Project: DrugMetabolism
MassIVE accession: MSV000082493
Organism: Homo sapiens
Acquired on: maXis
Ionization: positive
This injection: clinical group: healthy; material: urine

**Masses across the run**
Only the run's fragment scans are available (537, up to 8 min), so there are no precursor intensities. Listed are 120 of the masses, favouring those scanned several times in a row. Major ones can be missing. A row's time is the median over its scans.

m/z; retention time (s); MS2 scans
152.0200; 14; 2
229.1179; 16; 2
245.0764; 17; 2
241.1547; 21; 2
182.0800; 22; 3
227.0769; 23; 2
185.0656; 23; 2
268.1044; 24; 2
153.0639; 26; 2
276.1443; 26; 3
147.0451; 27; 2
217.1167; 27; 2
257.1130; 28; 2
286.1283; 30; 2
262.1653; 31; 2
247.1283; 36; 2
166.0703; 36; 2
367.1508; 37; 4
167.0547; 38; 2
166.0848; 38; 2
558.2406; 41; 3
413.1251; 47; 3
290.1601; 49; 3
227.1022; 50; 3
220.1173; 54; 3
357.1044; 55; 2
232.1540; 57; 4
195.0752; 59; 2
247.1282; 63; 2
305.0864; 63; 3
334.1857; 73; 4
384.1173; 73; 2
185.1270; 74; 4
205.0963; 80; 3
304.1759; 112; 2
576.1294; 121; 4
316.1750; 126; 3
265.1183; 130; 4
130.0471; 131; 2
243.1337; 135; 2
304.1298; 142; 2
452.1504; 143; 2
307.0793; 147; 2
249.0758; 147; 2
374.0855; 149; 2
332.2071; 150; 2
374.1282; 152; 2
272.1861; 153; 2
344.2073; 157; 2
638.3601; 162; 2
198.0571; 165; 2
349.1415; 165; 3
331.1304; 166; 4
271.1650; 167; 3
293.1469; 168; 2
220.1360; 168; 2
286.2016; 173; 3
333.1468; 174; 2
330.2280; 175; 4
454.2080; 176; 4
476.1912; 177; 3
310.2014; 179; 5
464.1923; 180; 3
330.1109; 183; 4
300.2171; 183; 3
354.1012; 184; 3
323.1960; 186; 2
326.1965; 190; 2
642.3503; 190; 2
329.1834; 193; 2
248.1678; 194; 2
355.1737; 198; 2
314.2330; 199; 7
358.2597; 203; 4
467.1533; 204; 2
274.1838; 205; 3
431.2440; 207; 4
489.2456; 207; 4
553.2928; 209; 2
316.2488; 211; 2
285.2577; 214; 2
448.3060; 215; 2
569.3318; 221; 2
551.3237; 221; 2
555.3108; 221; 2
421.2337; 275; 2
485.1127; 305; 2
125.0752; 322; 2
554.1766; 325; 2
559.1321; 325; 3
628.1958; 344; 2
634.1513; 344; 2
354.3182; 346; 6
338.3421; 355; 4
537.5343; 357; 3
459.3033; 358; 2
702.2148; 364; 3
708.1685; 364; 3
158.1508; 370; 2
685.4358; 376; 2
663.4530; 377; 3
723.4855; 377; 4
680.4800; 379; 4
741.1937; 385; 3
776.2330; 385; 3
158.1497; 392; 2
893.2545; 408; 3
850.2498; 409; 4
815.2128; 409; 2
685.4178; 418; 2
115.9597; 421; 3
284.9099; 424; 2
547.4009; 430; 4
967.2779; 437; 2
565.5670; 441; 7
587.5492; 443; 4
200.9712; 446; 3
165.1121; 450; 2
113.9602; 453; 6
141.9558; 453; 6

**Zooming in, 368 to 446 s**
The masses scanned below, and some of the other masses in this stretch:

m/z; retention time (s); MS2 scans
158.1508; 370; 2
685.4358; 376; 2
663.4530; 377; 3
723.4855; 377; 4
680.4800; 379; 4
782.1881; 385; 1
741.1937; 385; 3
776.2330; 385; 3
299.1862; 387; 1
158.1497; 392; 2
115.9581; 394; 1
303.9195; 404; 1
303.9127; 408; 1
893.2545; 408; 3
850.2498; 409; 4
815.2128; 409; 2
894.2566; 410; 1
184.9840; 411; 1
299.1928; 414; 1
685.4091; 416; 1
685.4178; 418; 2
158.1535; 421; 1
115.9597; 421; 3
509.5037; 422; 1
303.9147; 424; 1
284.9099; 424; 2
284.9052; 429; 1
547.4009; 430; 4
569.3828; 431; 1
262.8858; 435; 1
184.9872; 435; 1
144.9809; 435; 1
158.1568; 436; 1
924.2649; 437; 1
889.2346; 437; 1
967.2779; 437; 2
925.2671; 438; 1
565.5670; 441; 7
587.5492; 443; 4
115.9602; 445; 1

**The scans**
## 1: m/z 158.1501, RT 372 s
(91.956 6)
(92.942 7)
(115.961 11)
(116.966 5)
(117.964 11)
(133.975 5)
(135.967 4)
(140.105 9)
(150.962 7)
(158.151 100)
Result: Likely inorganic or metal-containing ion. A better scan would help confirm this. Confidence 0.77.

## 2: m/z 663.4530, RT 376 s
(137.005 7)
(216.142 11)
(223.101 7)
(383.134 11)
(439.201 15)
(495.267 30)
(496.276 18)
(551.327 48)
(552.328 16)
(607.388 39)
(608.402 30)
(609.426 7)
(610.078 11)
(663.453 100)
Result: [M+H]+ of C42H63O4P; best candidate, uncertain: Tris(2,4-di-tert-butylphenyl)phosphate, CC(C)(C)c1ccc(OP(=O)(Oc2ccc(C(C)(C)C)cc2C(C)(C)C)Oc2ccc(C(C)(C)C)cc2C(C)(C)C)c(C(C)(C)C)c1. Confidence 0.51. Class: Organic phosphoric acids and derivatives.
Candidates for C42H63O4P [M+H]+, with the chance of each:
  Tris(2,4-di-tert-butylphenyl)phosphate, CC(C)(C)c1ccc(OP(=O)(Oc2ccc(C(C)(C)C)cc2C(C)(C)C)Oc2ccc(C(C)(C)C)cc2C(C)(C)C)c(C(C)(C)C)c1, p=51%
  tris(2,6-ditert-butylphenyl) phosphate, CC(C)(C)c1cccc(C(C)(C)C)c1OP(=O)(Oc1c(C(C)(C)C)cccc1C(C)(C)C)Oc1c(C(C)(C)C)cccc1C(C)(C)C, p=5%
  tris(2,5-ditert-butylphenyl) phosphate, CC(C)(C)c1ccc(C(C)(C)C)c(OP(=O)(Oc2cc(C(C)(C)C)ccc2C(C)(C)C)Oc2cc(C(C)(C)C)ccc2C(C)(C)C)c1, p=3%
  something else, p=41%
Fragment ions:
  439.201 C26H32O4P+
  495.267 C30H40O4P+
  551.327 C34H48O4P+
  607.388 C38H56O4P+
  663.453 C42H64O4P+ (precursor)

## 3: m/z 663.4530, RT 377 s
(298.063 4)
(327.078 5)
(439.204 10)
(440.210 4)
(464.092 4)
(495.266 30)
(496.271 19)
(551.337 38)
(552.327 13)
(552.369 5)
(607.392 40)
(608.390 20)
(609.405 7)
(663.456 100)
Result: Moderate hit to Tris(2,4-di-tert-butylphenyl)phosphate, CC(C)(C)c1ccc(OP(=O)(Oc2ccc(C(C)(C)C)cc2C(C)(C)C)Oc2ccc(C(C)(C)C)cc2C(C)(C)C)c(C(C)(C)C)c1; C42H63O4P as [M+H]+. The formula is firmer than the structure. Compound class: Organic acids and derivatives > Organic phosphoric acids and derivatives.
Fragment ions:
  439.204 C26H32O4P+
  495.266 C30H40O4P+
  607.392 C38H56O4P+
  663.456 C42H64O4P+ (precursor)

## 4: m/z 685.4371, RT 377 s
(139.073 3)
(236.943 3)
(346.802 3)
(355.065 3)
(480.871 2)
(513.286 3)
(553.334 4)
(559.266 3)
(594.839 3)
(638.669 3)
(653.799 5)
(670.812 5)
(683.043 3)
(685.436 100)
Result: Elutes with scan 2, and the two masses fit one molecule, C42H63O4P, as [M+H]+ there and [M+Na]+ here. So this ion is probably C42H63NaO4P+.

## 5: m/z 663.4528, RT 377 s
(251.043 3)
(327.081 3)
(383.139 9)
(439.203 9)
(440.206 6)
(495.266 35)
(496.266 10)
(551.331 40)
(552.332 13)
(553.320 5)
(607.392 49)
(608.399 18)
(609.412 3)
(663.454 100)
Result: C42H63O4P, seen as [M+H]+. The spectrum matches Tris(2,4-di-tert-butylphenyl)phosphate, c1c(C(C)(C)C)ccc(OP(=O)(Oc2ccc(C(C)(C)C)cc2C(C)(C)C)Oc2ccc(C(C)(C)C)cc2C(C)(C)C)c1C(C)(C)C (MSI level 2). Compound class: Organic phosphoric acids and derivatives.
Fragment ions:
  383.139 C22H24O4P+
  439.203 C26H32O4P+
  495.266 C30H40O4P+
  551.331 C34H48O4P+
  607.392 C38H56O4P+
  663.454 C42H64O4P+ (precursor)

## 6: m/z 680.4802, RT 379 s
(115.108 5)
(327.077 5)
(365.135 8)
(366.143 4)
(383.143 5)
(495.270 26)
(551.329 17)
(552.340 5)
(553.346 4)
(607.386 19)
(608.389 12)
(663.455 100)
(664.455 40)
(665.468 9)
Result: Comes out with scan 5, and the two masses fit one molecule, C42H63O4P, as [M+H]+ there and [M+NH4]+ here. [M+NH4]+ of C42H63O4P; best candidate, uncertain: Tris(2,4-di-tert-butylphenyl)phosphate, CC(C)(C)c1ccc(OP(=O)(Oc2ccc(C(C)(C)C)cc2C(C)(C)C)Oc2ccc(C(C)(C)C)cc2C(C)(C)C)c(C(C)(C)C)c1. Confidence 0.62.
Candidates for C42H63O4P [M+NH4]+, with the chance of each:
  Tris(2,4-di-tert-butylphenyl)phosphate, CC(C)(C)c1ccc(OP(=O)(Oc2ccc(C(C)(C)C)cc2C(C)(C)C)Oc2ccc(C(C)(C)C)cc2C(C)(C)C)c(C(C)(C)C)c1, p=62%
  something else, p=38%
Fragment ions:
  551.329 C34H48O4P+
  607.386 C38H56O4P+
  608.389 C37H55NO4P+
  663.455 C42H64O4P+

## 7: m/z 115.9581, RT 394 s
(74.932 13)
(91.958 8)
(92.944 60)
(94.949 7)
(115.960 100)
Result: Likely inorganic or metal-containing ion. Confidence 0.80.

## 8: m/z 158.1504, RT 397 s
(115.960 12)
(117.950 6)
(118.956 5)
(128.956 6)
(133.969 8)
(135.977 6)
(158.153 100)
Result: Likely inorganic or metal-containing ion. A better scan would help confirm this. Confidence 0.74.

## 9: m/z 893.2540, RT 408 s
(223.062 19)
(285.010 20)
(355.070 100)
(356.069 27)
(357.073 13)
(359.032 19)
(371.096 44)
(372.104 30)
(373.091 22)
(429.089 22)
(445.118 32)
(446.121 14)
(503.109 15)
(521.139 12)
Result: Likely siloxane background ion. A better scan would help confirm this. Confidence 0.93.

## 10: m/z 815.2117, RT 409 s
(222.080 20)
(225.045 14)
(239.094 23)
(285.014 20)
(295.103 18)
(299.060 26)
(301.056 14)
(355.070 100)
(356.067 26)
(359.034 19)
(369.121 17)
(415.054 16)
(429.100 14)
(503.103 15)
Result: Likely siloxane background ion. A better scan would help confirm this. Confidence 0.93.

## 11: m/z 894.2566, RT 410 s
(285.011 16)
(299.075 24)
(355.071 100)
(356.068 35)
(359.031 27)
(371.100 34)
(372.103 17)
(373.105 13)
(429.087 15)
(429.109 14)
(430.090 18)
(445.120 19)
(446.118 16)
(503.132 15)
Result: Likely siloxane background ion. A better scan would help confirm this. Confidence 0.93.

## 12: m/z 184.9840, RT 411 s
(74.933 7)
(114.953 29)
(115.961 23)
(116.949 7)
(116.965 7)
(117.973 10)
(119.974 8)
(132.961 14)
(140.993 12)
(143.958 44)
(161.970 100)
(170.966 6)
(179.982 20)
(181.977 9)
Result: Likely inorganic or metal-containing ion. Confidence 0.80.

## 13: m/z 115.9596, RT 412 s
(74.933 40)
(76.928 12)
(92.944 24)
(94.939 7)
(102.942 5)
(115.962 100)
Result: Likely inorganic or metal-containing ion. Confidence 0.80.

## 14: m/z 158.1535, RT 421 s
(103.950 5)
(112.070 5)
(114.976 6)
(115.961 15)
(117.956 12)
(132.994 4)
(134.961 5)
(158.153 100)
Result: Likely inorganic or metal-containing ion. A better scan would help confirm this. Confidence 0.54.

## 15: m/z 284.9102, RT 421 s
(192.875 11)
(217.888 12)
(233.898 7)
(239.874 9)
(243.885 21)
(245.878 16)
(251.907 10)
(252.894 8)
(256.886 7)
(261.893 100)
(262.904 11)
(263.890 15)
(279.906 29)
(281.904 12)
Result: Likely inorganic or metal-containing ion. A better scan would help confirm this. Confidence 0.73.

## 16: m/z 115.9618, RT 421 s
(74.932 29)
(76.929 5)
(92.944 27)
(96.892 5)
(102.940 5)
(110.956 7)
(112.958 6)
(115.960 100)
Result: Likely inorganic or metal-containing ion. Confidence 0.80.

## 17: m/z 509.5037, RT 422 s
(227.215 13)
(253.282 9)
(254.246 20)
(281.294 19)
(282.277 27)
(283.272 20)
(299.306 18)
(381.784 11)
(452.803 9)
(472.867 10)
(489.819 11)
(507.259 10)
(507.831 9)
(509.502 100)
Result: Composition C32H65N2O2+; not identified further. A better scan would help confirm this.

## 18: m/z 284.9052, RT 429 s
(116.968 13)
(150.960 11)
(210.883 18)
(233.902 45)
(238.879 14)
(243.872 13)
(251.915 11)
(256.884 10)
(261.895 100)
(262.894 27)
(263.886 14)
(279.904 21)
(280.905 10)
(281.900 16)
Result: Likely inorganic or metal-containing ion. Confidence 0.80.

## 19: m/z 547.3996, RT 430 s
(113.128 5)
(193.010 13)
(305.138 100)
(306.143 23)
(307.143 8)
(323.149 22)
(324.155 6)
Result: [M+H]+ of C33H54O6; a weak lead is Tris(2-ethylhexyl)trimellitate, CCCCC(CC)COC(=O)c1ccc(C(=O)OCC(CC)CCCC)c(C(=O)OCC(CC)CCCC)c1 or something close to it. Confidence 0.50. Class: Benzene and substituted derivatives.
Fragment ions:
  305.138 C17H21O5+
  323.149 C17H23O6+

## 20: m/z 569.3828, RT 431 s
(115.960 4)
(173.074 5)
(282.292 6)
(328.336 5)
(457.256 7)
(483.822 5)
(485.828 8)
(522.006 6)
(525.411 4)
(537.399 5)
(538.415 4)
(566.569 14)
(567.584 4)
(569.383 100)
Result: Appears at about the same time as scan 19, and together they fit one molecule, C33H54O6, as [M+H]+ there and [M+Na]+ here. So this ion is probably C33H54NaO6+.

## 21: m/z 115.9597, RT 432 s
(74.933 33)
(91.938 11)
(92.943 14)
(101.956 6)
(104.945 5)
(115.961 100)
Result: Likely inorganic or metal-containing ion. A better scan would help confirm this. Confidence 0.76.

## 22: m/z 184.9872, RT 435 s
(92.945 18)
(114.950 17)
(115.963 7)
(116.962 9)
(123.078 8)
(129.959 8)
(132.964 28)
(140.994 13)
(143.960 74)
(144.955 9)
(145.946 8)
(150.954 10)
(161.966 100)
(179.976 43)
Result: Likely inorganic or metal-containing ion. A better scan would help confirm this. Confidence 0.72.

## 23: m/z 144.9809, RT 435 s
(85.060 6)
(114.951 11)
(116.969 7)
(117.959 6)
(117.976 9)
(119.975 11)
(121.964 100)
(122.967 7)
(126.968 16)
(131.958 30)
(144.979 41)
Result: Likely inorganic or metal-containing ion. A better scan would help confirm this. Confidence 0.76.

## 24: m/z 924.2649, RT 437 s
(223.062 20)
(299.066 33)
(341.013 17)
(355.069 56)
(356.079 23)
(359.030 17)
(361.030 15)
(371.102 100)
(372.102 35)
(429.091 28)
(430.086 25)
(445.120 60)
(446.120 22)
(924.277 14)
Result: Likely siloxane background ion. A better scan would help confirm this. Confidence 0.93.

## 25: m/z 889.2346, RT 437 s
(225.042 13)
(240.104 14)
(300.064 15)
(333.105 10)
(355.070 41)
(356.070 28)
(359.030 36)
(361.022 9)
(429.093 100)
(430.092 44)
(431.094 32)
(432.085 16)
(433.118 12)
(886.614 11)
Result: Likely siloxane background ion. A better scan would help confirm this. Confidence 0.93.

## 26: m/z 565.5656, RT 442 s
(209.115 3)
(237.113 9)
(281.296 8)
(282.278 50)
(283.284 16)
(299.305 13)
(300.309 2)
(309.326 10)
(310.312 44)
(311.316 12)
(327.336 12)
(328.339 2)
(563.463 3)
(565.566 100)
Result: Likely N-[2-(hexadecanoylamino)ethyl]octadecanamide, CCCCCCCCCCCCCCCCCC(=O)NCCNC(=O)CCCCCCCCCCCCCCC or a close isomer (C36H72N2O2, [M+H]+). Confidence 0.72.
Fragment ions:
  281.296 C18H37N2+
  282.278 C18H36NO+
  299.305 C18H39N2O+
  309.326 C20H41N2+
  310.312 C20H40NO+
  327.336 C20H43N2O+
  565.566 C36H73N2O2+ (precursor)

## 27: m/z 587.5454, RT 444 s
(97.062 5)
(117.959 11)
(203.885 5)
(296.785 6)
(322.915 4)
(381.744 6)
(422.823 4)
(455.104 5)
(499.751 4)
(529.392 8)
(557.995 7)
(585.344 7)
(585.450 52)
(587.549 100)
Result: Elutes with scan 26, and together they fit one molecule, C36H72N2O2, as [M+H]+ there and [M+Na]+ here. So this ion is probably C36H72N2NaO2+.

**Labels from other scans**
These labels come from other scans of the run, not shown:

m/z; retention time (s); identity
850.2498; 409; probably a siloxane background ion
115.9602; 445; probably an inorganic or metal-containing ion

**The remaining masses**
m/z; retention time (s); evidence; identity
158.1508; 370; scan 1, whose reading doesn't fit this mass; unassigned
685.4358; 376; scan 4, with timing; probably [M+Na]+ of the molecule that gives 663.4530 (putatively Tris(2,4-di-tert-butylphenyl)phosphate), usually a lab contaminant
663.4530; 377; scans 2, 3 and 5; putatively Tris(2,4-di-tert-butylphenyl)phosphate, C42H63O4P [M+H]+, usually a lab contaminant
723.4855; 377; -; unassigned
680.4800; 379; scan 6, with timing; probably [M+NH4]+ of the molecule that gives 663.4530 (putatively Tris(2,4-di-tert-butylphenyl)phosphate), usually a lab contaminant
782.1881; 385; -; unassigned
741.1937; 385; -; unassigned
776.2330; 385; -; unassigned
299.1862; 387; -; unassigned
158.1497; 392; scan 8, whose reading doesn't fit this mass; unassigned
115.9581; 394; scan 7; probably an inorganic or metal-containing ion
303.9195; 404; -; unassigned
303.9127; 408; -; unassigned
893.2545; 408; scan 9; probably a siloxane background ion
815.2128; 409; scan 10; probably a siloxane background ion
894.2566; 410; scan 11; probably a siloxane background ion
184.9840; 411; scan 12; probably an inorganic or metal-containing ion
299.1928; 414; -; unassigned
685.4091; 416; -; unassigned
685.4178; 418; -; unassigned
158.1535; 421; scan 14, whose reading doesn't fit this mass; unassigned
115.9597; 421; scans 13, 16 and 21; probably an inorganic or metal-containing ion
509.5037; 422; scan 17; probably C32H65N2O2+
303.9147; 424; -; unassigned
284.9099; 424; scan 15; probably an inorganic or metal-containing ion
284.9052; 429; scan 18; probably an inorganic or metal-containing ion
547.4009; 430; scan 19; tentatively Tris(2-ethylhexyl)trimellitate or an isomer, C33H54O6 [M+H]+, usually a lab contaminant
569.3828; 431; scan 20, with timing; probably [M+Na]+ of the molecule that gives 547.4009 (tentatively Tris(2-ethylhexyl)trimellitate or an isomer), usually a lab contaminant
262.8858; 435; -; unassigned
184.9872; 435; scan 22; probably an inorganic or metal-containing ion
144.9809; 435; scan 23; probably an inorganic or metal-containing ion
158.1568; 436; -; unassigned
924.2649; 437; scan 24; probably a siloxane background ion
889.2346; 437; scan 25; probably a siloxane background ion
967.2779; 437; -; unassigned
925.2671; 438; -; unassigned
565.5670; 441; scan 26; likely N-[2-(hexadecanoylamino)ethyl]octadecanamide or an isomer, C36H72N2O2 [M+H]+, usually a lab contaminant
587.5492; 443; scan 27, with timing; probably [M+Na]+ of the molecule that gives 565.5670 (likely N-[2-(hexadecanoylamino)ethyl]octadecanamide or an isomer), usually a lab contaminant

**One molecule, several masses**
- At 377 s, 3 masses probably come from one molecule, putatively Tris(2,4-di-tert-butylphenyl)phosphate (C42H63O4P), usually a lab contaminant: 663.4530 [M+H]+, 685.4358 [M+Na]+ and 680.4800 [M+NH4]+.
- At 430 s, 2 masses probably come from one molecule, tentatively Tris(2-ethylhexyl)trimellitate or an isomer (C33H54O6), usually a lab contaminant: 547.4009 [M+H]+ and 569.3828 [M+Na]+.
- At 441 s, 2 masses probably come from one molecule, likely N-[2-(hexadecanoylamino)ethyl]octadecanamide or an isomer (C36H72N2O2), usually a lab contaminant: 565.5670 [M+H]+ and 587.5492 [M+Na]+.